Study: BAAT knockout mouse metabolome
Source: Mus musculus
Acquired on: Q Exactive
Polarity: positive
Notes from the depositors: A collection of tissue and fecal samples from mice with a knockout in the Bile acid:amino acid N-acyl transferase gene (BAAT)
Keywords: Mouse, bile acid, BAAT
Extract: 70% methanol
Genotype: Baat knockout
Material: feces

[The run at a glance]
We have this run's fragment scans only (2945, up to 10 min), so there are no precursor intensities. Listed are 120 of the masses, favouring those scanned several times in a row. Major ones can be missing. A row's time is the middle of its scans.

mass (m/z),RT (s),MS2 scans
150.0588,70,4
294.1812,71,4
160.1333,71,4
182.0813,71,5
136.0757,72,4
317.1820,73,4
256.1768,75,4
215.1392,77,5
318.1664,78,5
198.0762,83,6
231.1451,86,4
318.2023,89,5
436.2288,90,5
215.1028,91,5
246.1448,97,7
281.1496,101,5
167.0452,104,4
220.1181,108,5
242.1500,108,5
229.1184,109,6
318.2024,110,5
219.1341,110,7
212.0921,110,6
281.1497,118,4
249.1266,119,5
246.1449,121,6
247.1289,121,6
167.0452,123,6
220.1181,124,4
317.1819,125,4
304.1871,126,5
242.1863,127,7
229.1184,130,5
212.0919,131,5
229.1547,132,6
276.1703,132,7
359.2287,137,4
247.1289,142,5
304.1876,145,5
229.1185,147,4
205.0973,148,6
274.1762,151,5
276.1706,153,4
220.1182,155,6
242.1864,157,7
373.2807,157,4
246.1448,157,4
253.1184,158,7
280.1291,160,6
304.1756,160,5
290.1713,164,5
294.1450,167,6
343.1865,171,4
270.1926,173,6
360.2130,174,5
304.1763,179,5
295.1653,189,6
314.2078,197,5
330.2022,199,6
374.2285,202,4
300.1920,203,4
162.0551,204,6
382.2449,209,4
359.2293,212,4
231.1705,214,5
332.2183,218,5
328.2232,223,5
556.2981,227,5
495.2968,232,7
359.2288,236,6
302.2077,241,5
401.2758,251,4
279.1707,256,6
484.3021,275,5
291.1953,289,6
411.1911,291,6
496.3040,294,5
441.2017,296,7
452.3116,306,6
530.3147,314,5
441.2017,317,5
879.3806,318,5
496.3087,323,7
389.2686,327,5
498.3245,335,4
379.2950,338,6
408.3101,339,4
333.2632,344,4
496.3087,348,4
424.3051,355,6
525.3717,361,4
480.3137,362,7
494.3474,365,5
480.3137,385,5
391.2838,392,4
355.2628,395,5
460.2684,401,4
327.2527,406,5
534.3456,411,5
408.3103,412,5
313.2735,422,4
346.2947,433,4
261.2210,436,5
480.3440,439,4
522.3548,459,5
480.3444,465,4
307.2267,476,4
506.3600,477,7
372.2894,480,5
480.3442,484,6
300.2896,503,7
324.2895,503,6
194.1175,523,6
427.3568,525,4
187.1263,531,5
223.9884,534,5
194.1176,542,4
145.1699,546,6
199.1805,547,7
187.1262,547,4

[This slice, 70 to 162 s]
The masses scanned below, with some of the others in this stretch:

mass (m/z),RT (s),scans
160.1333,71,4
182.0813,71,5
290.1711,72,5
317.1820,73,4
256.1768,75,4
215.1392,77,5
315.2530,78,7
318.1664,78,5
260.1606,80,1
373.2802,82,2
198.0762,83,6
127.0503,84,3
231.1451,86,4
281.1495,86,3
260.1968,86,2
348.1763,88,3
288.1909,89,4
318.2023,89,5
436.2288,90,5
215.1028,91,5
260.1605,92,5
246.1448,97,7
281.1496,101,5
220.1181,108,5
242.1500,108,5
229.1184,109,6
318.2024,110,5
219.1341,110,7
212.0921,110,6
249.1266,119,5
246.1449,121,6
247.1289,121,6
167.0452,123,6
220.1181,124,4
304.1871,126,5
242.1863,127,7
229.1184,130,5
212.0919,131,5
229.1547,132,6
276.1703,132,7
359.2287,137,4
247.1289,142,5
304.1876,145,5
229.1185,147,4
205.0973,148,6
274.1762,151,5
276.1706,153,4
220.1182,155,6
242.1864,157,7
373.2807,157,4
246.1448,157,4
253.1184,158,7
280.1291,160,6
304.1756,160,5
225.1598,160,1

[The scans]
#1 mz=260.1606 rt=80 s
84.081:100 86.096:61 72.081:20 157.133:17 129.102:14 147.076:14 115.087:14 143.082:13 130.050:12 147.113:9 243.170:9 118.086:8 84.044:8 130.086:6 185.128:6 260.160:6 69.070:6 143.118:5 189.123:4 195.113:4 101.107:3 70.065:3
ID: Ion C11H22N3O4+, likely [M+H]+ of C11H21N3O4; structure open.
Annotated peaks:
  69.070: C5H9+
  72.081: C4H10N+
  84.044: C4H6NO+
  84.081: C5H10N+
  86.096: C5H12N+
  115.087: C5H11N2O+
  118.086: C5H12NO2+
  129.102: C6H13N2O+
  130.050: C5H8NO3+
  130.086: C6H12NO2+
  143.082: C6H11N2O2+
  143.118: C7H15N2O+
  147.076: C5H11N2O3+
  147.113: C6H15N2O2+
  157.133: C8H17N2O+
  185.128: C9H17N2O2+ (C2H5NO2 lost)
  189.123: C8H17N2O3+ (C3H5NO lost)
  195.113: C10H15N2O2+
  260.160: precursor

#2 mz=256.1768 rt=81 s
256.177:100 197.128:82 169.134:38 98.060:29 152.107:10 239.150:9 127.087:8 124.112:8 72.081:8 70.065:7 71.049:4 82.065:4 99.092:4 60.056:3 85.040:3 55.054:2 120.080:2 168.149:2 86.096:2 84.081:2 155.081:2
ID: Ion C11H22N5O2+, likely [M+H]+ of C11H21N5O2; structure open. Class: Carboxylic acids and derivatives.
Possible structures for C11H21N5O2 [M+H]+ (probability):
  CC(C)C1NC(=O)C(CCCNC(=N)N)NC1=O (in silico) 0.20
  something else 0.80
Annotated peaks:
  70.065: C4H8N+
  71.049: C4H7O+
  72.081: C4H10N+
  82.065: C5H8N+
  98.060: C5H8NO+
  99.092: C5H11N2+
  124.112: C8H14N+
  127.087: C6H11N2O+
  152.107: C9H14NO+
  169.134: C9H17N2O+ (C2H5N3O lost)
  197.128: C10H17N2O2+ (CH5N3 lost)
  239.150: C11H19N4O2+ (NH3 lost)
  256.177: precursor

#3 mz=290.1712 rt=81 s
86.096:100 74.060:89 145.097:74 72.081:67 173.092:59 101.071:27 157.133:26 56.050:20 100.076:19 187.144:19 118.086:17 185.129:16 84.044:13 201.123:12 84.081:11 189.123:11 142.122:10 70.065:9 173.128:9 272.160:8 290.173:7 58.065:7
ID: Ion C12H24N3O5+, likely [M+H]+ of C12H23N3O5; structure open. Class: Carboxylic acids and derivatives.
Possible structures for C12H23N3O5 [M+H]+ (probability):
  Thr-Ala-Val, CC(NC(=O)C(N)C(C)O)C(=O)NC(C(=O)O)C(C)C 0.30
  Val-Ala-Thr, CC(NC(=O)C(N)C(C)C)C(=O)NC(C(=O)O)C(C)O 0.08
  something else 0.62
Annotated peaks:
  56.050: C3H6N+
  58.065: C3H8N+
  70.065: C4H8N+
  72.081: C4H10N+
  74.060: C3H8NO+
  84.044: C4H6NO+
  84.081: C5H10N+
  86.096: C5H12N+
  100.076: C5H10NO+
  101.071: C4H9N2O+
  118.086: C5H12NO2+
  142.122: C8H16NO+
  145.097: C6H13N2O2+
  157.133: C8H17N2O+
  173.092: C7H13N2O3+
  173.128: C8H17N2O2+
  185.129: C9H17N2O2+
  187.144: C9H19N2O2+
  189.123: C8H17N2O3+
  201.123: C9H17N2O3+ (C3H7NO2 lost)
  272.160: C12H22N3O4+ (H2O lost)
  290.173: precursor

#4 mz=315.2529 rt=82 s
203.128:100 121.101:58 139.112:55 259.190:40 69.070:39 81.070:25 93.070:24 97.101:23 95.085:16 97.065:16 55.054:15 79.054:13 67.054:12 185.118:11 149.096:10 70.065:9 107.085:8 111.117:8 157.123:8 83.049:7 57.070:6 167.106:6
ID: Dibutyl sebacate, C18H34O4, [M+H]+, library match (level 2). SMILES CCCCOC(=O)CCCCCCCCC(=O)OCCCC. Compound class: Lipids and lipid-like molecules > Fatty Acyls.
Annotated peaks:
  55.054: C4H7+
  57.070: C4H9+ (piece *CCCC)
  67.054: C5H7+
  69.070: C5H9+
  79.054: C6H7+
  81.070: C6H9+
  83.049: C5H7O+
  93.070: C7H9+
  95.085: C7H11+
  97.065: C6H9O+
  97.101: C7H13+
  107.085: C8H11+
  111.117: C8H15+
  121.101: C9H13+
  139.112: C9H15O+
  149.096: C10H13O+
  157.123: C9H17O2+ (piece *CCCCC(=O)OCCCC)
  167.106: C10H15O2+
  185.118: C10H17O3+
  203.128: C10H19O4+
  259.190: C14H27O4+ (piece *OC(=O)CCCCCCCCC(=O)OCCCC)

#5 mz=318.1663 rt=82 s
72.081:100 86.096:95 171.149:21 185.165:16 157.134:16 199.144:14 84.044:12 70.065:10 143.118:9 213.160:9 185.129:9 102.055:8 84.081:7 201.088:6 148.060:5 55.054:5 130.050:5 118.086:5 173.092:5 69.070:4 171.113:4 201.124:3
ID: Ion C13H24N3O6+, likely [M+H]+ of C13H23N3O6; structure open.
Possible structures for C13H23N3O6 [M+H]+ (probability):
  Ala-Val-Glu, CC(N)C(=O)NC(C(=O)NC(CCC(=O)O)C(=O)O)C(C)C 0.09
  Val-Ala-Glu, CC(NC(=O)C(N)C(C)C)C(=O)NC(CCC(=O)O)C(=O)O 0.07
  Gly-Ile-Glu, CCC(C)C(NC(=O)CN)C(=O)NC(CCC(=O)O)C(=O)O 0.03
  something else 0.81
Annotated peaks:
  55.054: C4H7+
  69.070: C5H9+
  70.065: C4H8N+
  72.081: C4H10N+
  84.044: C4H6NO+
  84.081: C5H10N+
  86.096: C5H12N+
  102.055: C4H8NO2+
  118.086: C5H12NO2+
  130.050: C5H8NO3+
  143.118: C7H15N2O+
  148.060: C5H10NO4+
  157.134: C8H17N2O+
  171.113: C8H15N2O2+
  171.149: C9H19N2O+
  173.092: C7H13N2O3+
  185.129: C9H17N2O2+
  185.165: C10H21N2O+
  199.144: C10H19N2O2+
  201.088: C8H13N2O4+
  213.160: C11H21N2O2+

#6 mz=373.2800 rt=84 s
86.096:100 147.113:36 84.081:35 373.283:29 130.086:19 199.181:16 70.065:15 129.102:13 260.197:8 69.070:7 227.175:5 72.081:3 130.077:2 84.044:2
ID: isoleucylisoleucyllysine, C18H36N4O4, [M+H]+, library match (level 2). SMILES CCC(C)C(N)C(=O)NC(C(=O)NC(CCCCN)C(=O)O)C(C)CC Isomers are not excluded. Belongs to Organic Polymers > Polypeptides.
Annotated peaks:
  70.065: C4H8N+
  72.081: C4H10N+
  84.044: C4H6NO+
  84.081: C5H10N+
  86.096: C5H12N+
  129.102: C6H13N2O+
  130.086: C6H12NO2+
  147.113: C6H15N2O2+
  199.181: C11H23N2O+
  227.175: C12H23N2O2+
  260.197: C12H26N3O3+
  373.283: precursor

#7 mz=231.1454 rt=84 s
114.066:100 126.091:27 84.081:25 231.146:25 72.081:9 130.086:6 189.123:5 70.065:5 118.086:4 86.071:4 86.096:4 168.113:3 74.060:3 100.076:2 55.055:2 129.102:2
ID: Ion C9H19N4O3+, likely [M+H]+ of C9H18N4O3; structure open. Class: Carboxylic acids and derivatives.
Annotated peaks:
  70.065: C4H8N+
  72.081: C4H10N+
  84.081: C5H10N+
  114.066: C4H8N3O+
  126.091: C7H12NO+
  130.086: C6H12NO2+
  189.123: C8H17N2O3+ (CH2N2 lost)
  231.146: precursor

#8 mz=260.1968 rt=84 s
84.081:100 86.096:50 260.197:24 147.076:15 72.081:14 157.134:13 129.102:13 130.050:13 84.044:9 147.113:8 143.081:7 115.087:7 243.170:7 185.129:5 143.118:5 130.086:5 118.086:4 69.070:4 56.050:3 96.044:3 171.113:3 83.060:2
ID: C12H25N3O3, [M+H]+: Lysyl-Isoleucine or an isomer (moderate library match). C(CCN)CC(N)C(=O)NC(C(=O)O)C(C)CC. (Organic acids and derivatives / Carboxylic acids and derivatives).
Annotated peaks:
  56.050: C3H6N+
  69.070: C5H9+
  72.081: C4H10N+
  84.044: C4H6NO+
  84.081: C5H10N+
  86.096: C5H12N+
  129.102: C6H13N2O+
  130.050: C5H8NO3+
  130.086: C6H12NO2+
  143.118: C7H15N2O+
  147.076: C5H11N2O3+
  147.113: C6H15N2O2+
  171.113: C8H15N2O2+ (C4H11NO lost)
  243.170: C12H23N2O3+ (NH3 lost)
  260.197: precursor

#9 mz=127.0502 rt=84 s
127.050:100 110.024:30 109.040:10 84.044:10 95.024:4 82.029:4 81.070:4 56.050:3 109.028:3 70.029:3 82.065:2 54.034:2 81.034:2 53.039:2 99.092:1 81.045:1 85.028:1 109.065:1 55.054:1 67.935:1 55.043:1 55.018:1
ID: [M+H]+ of C5H6N2O2. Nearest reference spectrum Thymine, Cc1cnc(O)nc1O; the fit is partial, so an isomer is as likely. (Organoheterocyclic compounds / Diazines).
Annotated peaks:
  54.034: C3H4N+ (C2H3NO2 lost)
  56.050: C3H6N+ (C2HNO2 lost)
  81.045: C4H5N2+ (CH2O2 lost)
  82.029: C4H4NO+ (CH3NO lost)
  84.044: C4H6NO+ (HNCO lost)
  109.040: C5H5N2O+ (H2O lost)
  110.024: C5H4NO2+ (NH3 lost)
  127.050: precursor

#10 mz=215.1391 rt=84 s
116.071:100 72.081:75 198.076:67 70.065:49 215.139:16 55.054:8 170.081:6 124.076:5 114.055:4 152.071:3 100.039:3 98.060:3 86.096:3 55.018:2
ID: Ion C10H19N2O3+, likely [M+H]+ of C10H18N2O3; structure open. Class: Carboxylic acids and derivatives.
Possible structures for C10H18N2O3 [M+H]+ (probability):
  Valylproline, CC(C)C(N)C(=O)N1CCCC1C(=O)O 0.26
  something else 0.74
Annotated peaks:
  55.054: C4H7+
  70.065: C4H8N+
  72.081: C4H10N+
  116.071: C5H10NO2+ (C5H9NO lost)
  124.076: C7H10NO+ (C3H9NO2 lost)
  170.081: C8H12NO3+ (C2H7N lost)
  215.139: precursor

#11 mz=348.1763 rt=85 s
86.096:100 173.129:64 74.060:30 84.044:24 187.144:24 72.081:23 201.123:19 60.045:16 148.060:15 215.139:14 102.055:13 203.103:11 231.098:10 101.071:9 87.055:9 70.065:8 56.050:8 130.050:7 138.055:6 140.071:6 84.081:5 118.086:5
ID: Ion C14H26N3O7+, likely [M+H]+ of C14H25N3O7; structure open. Class: Polypeptides.
Annotated peaks:
  56.050: C3H6N+
  60.045: C2H6NO+
  70.065: C4H8N+
  72.081: C4H10N+
  74.060: C3H8NO+
  84.044: C4H6NO+
  84.081: C5H10N+
  86.096: C5H12N+
  87.055: C3H7N2O+
  101.071: C4H9N2O+
  102.055: C4H8NO2+
  118.086: C5H12NO2+
  130.050: C5H8NO3+
  138.055: C7H8NO2+
  140.071: C7H10NO2+
  148.060: C5H10NO4+
  173.129: C8H17N2O2+
  187.144: C9H19N2O2+
  201.123: C9H17N2O3+
  203.103: C8H15N2O4+
  215.139: C10H19N2O3+
  231.098: C9H15N2O5+

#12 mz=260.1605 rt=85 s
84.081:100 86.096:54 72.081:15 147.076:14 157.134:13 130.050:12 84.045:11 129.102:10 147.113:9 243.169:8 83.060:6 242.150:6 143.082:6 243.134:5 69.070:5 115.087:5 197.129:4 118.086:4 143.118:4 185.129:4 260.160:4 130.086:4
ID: Ion C11H22N3O4+, likely [M+H]+ of C11H21N3O4; structure open.
Annotated peaks:
  69.070: C5H9+
  72.081: C4H10N+
  83.060: C4H7N2+
  84.045: C4H6NO+
  84.081: C5H10N+
  86.096: C5H12N+
  115.087: C5H11N2O+
  118.086: C5H12NO2+
  129.102: C6H13N2O+
  130.050: C5H8NO3+
  143.082: C6H11N2O2+
  143.118: C7H15N2O+
  147.076: C5H11N2O3+
  147.113: C6H15N2O2+
  157.134: C8H17N2O+
  185.129: C9H17N2O2+ (C2H5NO2 lost)
  197.129: C10H17N2O2+ (CH5NO2 lost)
  242.150: C11H20N3O3+ (H2O lost)
  243.134: C11H19N2O4+ (NH3 lost)
  260.160: precursor

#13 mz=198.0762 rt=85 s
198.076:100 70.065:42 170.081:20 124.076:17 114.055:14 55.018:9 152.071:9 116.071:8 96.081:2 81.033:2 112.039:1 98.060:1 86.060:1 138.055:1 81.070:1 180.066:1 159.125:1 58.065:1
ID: Ion formula C9H12NO4+; adduct and structure open. Class: Carboxylic acids and derivatives.
Annotated peaks:
  55.018: C3H3O+
  70.065: C4H8N+
  81.033: C5H5O+
  96.081: C6H10N+
  114.055: C5H8NO2+ (C4H4O2 lost)
  116.071: C5H10NO2+ (C4H2O2 lost)
  124.076: C7H10NO+ (C2H2O3 lost)
  152.071: C8H10NO2+ (CH2O2 lost)
  170.081: C8H12NO3+ (CO lost)
  198.076: precursor

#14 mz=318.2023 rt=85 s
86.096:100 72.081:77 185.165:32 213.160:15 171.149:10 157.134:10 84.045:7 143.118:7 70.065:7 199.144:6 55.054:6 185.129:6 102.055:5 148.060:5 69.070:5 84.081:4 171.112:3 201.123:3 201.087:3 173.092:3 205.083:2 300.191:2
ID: Ion C14H28N3O5+, likely [M+H]+ of C14H27N3O5; structure open. Class: Polypeptides.
Possible structures for C14H27N3O5 [M+H]+ (probability):
  Val-Ile-Ser, CCC(C)C(NC(=O)C(N)C(C)C)C(=O)NC(CO)C(=O)O 0.13
  Val-Leu-Ser, CC(C)CC(NC(=O)C(N)C(C)C)C(=O)NC(CO)C(=O)O 0.06
  Ile-Val-Ser, CCC(C)C(N)C(=O)NC(C(=O)NC(CO)C(=O)O)C(C)C 0.06
  Leu-Val-Ser, CC(C)CC(N)C(=O)NC(C(=O)NC(CO)C(=O)O)C(C)C 0.03
  something else 0.72
Annotated peaks:
  55.054: C4H7+
  69.070: C5H9+
  70.065: C4H8N+
  72.081: C4H10N+
  84.045: C4H6NO+
  86.096: C5H12N+
  102.055: C4H8NO2+
  143.118: C7H15N2O+
  148.060: C5H10NO4+
  157.134: C8H17N2O+
  171.149: C9H19N2O+
  185.129: C9H17N2O2+
  185.165: C10H21N2O+
  199.144: C10H19N2O2+
  213.160: C11H21N2O2+

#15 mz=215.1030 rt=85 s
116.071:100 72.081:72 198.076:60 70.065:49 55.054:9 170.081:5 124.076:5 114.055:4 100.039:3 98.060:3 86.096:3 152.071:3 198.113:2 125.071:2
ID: Ion C9H15N2O4+, likely [M+H]+ of C9H14N2O4; structure open. Class: Carboxylic acids and derivatives.
Possible structures for C9H14N2O4 [M+H]+ (probability):
  NC(=O)CCC(=O)N1CCCC1C(=O)O (in silico) 0.18
  something else 0.82
Annotated peaks:
  55.054: C4H7+
  70.065: C4H8N+
  72.081: C4H10N+
  116.071: C5H10NO2+ (C4H5NO2 lost)
  124.076: C7H10NO+ (C2H5NO3 lost)
  170.081: C8H12NO3+ (CH3NO lost)
  198.076: C9H12NO4+ (NH3 lost)

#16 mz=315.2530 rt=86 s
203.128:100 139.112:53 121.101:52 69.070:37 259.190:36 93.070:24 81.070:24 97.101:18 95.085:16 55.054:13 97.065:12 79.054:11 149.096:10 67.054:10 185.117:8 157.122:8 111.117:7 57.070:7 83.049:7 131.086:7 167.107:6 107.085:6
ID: Putatively Dibutyl sebacate (C18H34O4, [M+H]+): CCCCOC(=O)CCCCCCCCC(=O)OCCCC Isomers are not excluded. Class: Fatty Acyls.
Annotated peaks:
  55.054: C4H7+
  57.070: C4H9+ (piece *CCCC)
  67.054: C5H7+
  69.070: C5H9+
  79.054: C6H7+
  81.070: C6H9+
  83.049: C5H7O+
  93.070: C7H9+
  95.085: C7H11+
  97.065: C6H9O+
  97.101: C7H13+
  107.085: C8H11+
  111.117: C8H15+
  121.101: C9H13+
  131.086: C10H11+
  139.112: C9H15O+
  149.096: C10H13O+
  157.122: C9H17O2+ (piece *CCCCC(=O)OCCCC)
  167.107: C10H15O2+
  185.117: C10H17O3+
  203.128: C10H19O4+
  259.190: C14H27O4+ (piece *OC(=O)CCCCCCCCC(=O)OCCCC)

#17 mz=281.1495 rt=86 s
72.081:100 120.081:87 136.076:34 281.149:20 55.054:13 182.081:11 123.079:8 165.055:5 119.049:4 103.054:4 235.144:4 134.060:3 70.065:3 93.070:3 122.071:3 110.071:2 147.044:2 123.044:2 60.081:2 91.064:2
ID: Ion C14H21N2O4+, likely [M+H]+ of C14H20N2O4; structure open. Class: Carboxylic acids and derivatives.
Possible structures for C14H20N2O4 [M+H]+ (probability):
  Val-Tyr, CC(C)C(N)C(=O)NC(Cc1ccc(O)cc1)C(=O)O 0.17
  Tyrosyl-Valine, CC(C)C(NC(=O)C(N)Cc1ccc(O)cc1)C(=O)O 0.04
  something else 0.79
Annotated peaks:
  55.054: C4H7+
  72.081: C4H10N+
  103.054: C8H7+
  119.049: C8H7O+
  120.081: C8H10N+
  136.076: C8H10NO+
  165.055: C9H9O3+
  182.081: C9H12NO3+ (C5H9NO lost)
  235.144: C13H19N2O2+ (CH2O2 lost)
  281.149: precursor

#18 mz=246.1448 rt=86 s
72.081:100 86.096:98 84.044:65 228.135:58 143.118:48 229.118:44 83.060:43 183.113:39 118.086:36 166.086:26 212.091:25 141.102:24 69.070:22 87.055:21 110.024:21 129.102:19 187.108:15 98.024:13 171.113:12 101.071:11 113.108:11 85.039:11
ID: Ion C10H20N3O4+, likely [M+H]+ of C10H19N3O4; structure open. Class: Carboxylic acids and derivatives.
Annotated peaks:
  69.070: C5H9+
  72.081: C4H10N+
  83.060: C4H7N2+
  84.044: C4H6NO+
  85.039: C3H5N2O+
  86.096: C5H12N+
  87.055: C3H7N2O+
  98.024: C4H4NO2+
  101.071: C4H9N2O+
  110.024: C5H4NO2+
  113.108: C6H13N2+
  118.086: C5H12NO2+
  129.102: C6H13N2O+
  141.102: C7H13N2O+
  143.118: C7H15N2O+
  166.086: C9H12NO2+
  171.113: C8H15N2O2+ (C2H5NO2 lost)
  183.113: C9H15N2O2+ (CH5NO2 lost)
  187.108: C8H15N2O3+ (C2H5NO lost)
  228.135: C10H18N3O3+ (H2O lost)
  229.118: C10H17N2O4+ (NH3 lost)

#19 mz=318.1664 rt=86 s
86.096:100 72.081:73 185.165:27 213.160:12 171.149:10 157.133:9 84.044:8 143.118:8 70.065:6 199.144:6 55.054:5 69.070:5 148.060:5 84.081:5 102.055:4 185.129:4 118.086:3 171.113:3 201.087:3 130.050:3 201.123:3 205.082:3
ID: Ion C13H24N3O6+, likely [M+H]+ of C13H23N3O6; structure open.
Possible structures for C13H23N3O6 [M+H]+ (probability):
  Ala-Val-Glu, CC(N)C(=O)NC(C(=O)NC(CCC(=O)O)C(=O)O)C(C)C 0.09
  Val-Ala-Glu, CC(NC(=O)C(N)C(C)C)C(=O)NC(CCC(=O)O)C(=O)O 0.07
  Gly-Ile-Glu, CCC(C)C(NC(=O)CN)C(=O)NC(CCC(=O)O)C(=O)O 0.03
  something else 0.81
Annotated peaks:
  55.054: C4H7+
  69.070: C5H9+
  70.065: C4H8N+
  72.081: C4H10N+
  84.044: C4H6NO+
  84.081: C5H10N+
  86.096: C5H12N+
  102.055: C4H8NO2+
  143.118: C7H15N2O+
  148.060: C5H10NO4+
  157.133: C8H17N2O+
  171.149: C9H19N2O+
  185.129: C9H17N2O2+
  185.165: C10H21N2O+
  199.144: C10H19N2O2+
  213.160: C11H21N2O2+

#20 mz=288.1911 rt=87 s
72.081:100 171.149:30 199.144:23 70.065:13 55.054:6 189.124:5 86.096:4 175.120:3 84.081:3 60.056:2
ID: Ion C13H26N3O4+, likely [M+H]+ of C13H25N3O4; structure open. Class: Polypeptides.
Possible structures for C13H25N3O4 [M+H]+ (probability):
  Val-Val-Ala, CC(NC(=O)C(NC(=O)C(N)C(C)C)C(C)C)C(=O)O 0.27
  Val-Ala-Val, CC(NC(=O)C(N)C(C)C)C(=O)NC(C(=O)O)C(C)C 0.07
  something else 0.66
Annotated peaks:
  55.054: C4H7+
  70.065: C4H8N+
  72.081: C4H10N+
  171.149: C9H19N2O+
  189.124: C8H17N2O3+ (C5H9NO lost)
  199.144: C10H19N2O2+ (C3H7NO2 lost)

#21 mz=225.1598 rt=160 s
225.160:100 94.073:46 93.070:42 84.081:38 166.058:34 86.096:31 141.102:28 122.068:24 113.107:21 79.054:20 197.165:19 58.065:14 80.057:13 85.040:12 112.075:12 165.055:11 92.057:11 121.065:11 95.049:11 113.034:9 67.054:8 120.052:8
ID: Ion formula probably C12H21N2O2+. This spectrum alone may not be enough to confirm it.
Annotated peaks:
  58.065: C3H8N+
  67.054: C5H7+
  79.054: C6H7+
  84.081: C5H10N+
  85.040: C3H5N2O+
  86.096: C5H12N+
  93.070: C7H9+
  95.049: C6H7O+
  112.075: C6H10NO+
  113.034: C4H5N2O2+
  113.107: C6H13N2+
  121.065: C8H9O+
  141.102: C7H13N2O+ (C5H8O lost)
  197.165: C11H21N2O+ (CO lost)
  225.160: precursor

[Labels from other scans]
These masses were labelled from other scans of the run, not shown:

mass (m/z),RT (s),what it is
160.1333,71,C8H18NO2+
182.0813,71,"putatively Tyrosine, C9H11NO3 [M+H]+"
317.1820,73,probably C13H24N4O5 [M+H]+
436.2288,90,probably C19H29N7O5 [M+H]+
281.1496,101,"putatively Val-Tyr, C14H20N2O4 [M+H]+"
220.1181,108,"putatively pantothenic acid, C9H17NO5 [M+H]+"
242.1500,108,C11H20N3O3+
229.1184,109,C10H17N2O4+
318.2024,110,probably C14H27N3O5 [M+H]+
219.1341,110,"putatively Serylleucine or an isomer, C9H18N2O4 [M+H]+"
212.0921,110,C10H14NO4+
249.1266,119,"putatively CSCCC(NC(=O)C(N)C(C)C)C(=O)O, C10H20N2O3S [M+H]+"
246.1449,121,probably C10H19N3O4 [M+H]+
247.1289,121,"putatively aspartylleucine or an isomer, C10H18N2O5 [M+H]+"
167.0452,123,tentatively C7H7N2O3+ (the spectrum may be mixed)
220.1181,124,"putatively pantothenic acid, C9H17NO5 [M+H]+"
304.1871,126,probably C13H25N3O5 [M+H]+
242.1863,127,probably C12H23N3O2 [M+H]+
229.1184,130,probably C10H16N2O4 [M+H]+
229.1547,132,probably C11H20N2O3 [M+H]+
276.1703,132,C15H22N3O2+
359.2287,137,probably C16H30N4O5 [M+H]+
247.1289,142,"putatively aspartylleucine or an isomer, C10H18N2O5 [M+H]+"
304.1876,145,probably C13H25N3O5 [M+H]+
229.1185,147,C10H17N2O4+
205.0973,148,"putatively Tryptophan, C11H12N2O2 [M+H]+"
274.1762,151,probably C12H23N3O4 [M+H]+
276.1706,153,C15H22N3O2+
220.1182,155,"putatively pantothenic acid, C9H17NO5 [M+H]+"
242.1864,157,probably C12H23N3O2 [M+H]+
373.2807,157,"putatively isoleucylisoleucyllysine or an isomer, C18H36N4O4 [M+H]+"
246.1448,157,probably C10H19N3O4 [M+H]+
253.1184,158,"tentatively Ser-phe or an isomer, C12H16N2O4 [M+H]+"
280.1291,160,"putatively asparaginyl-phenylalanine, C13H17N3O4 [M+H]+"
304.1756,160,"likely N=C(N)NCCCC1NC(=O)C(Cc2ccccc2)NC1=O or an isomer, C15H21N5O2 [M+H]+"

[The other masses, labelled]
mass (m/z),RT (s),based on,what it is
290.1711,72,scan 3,probably C12H23N3O5 [M+H]+
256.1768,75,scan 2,probably C11H21N5O2 [M+H]+
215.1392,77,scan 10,probably C10H18N2O3 [M+H]+
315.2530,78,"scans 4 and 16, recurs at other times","putatively Dibutyl sebacate, C18H34O4 [M+H]+, usually a lab contaminant (perhaps background, or a peak's tail)"
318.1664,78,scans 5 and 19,probably C13H23N3O6 [M+H]+
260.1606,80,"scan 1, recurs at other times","probably C11H21N3O4 [M+H]+ (perhaps background, or a peak's tail)"
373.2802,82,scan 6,"putatively isoleucylisoleucyllysine or an isomer, C18H36N4O4 [M+H]+"
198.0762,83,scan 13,C9H12NO4+
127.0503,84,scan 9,"tentatively Thymine or an isomer, C5H6N2O2 [M+H]+"
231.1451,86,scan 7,probably C9H18N4O3 [M+H]+
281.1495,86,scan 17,probably C14H20N2O4 [M+H]+
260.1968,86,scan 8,"tentatively Lysyl-Isoleucine or an isomer, C12H25N3O3 [M+H]+"
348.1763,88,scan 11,probably C14H25N3O7 [M+H]+
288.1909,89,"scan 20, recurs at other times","probably C13H25N3O4 [M+H]+ (perhaps background, or a peak's tail)"
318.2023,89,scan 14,probably C14H27N3O5 [M+H]+
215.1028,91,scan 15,probably C9H14N2O4 [M+H]+
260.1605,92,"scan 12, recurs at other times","probably C11H21N3O4 [M+H]+ (perhaps background, or a peak's tail)"
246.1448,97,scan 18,probably C10H19N3O4 [M+H]+
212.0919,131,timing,probably [M+H-NH3]+ of the molecule that gives 229.1184 (C10H16N2O4)
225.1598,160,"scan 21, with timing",probably [M+H-NH3]+ of the molecule that gives 242.1864 (C12H23N3O2)

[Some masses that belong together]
- At 130 s, 2 masses probably come from one molecule, C10H16N2O4: 229.1184 [M+H]+ and 212.0919 [M+H-NH3]+.
- At 157 s, 2 masses probably come from one molecule, C12H23N3O2: 242.1864 [M+H]+ and 225.1598 [M+H-NH3]+.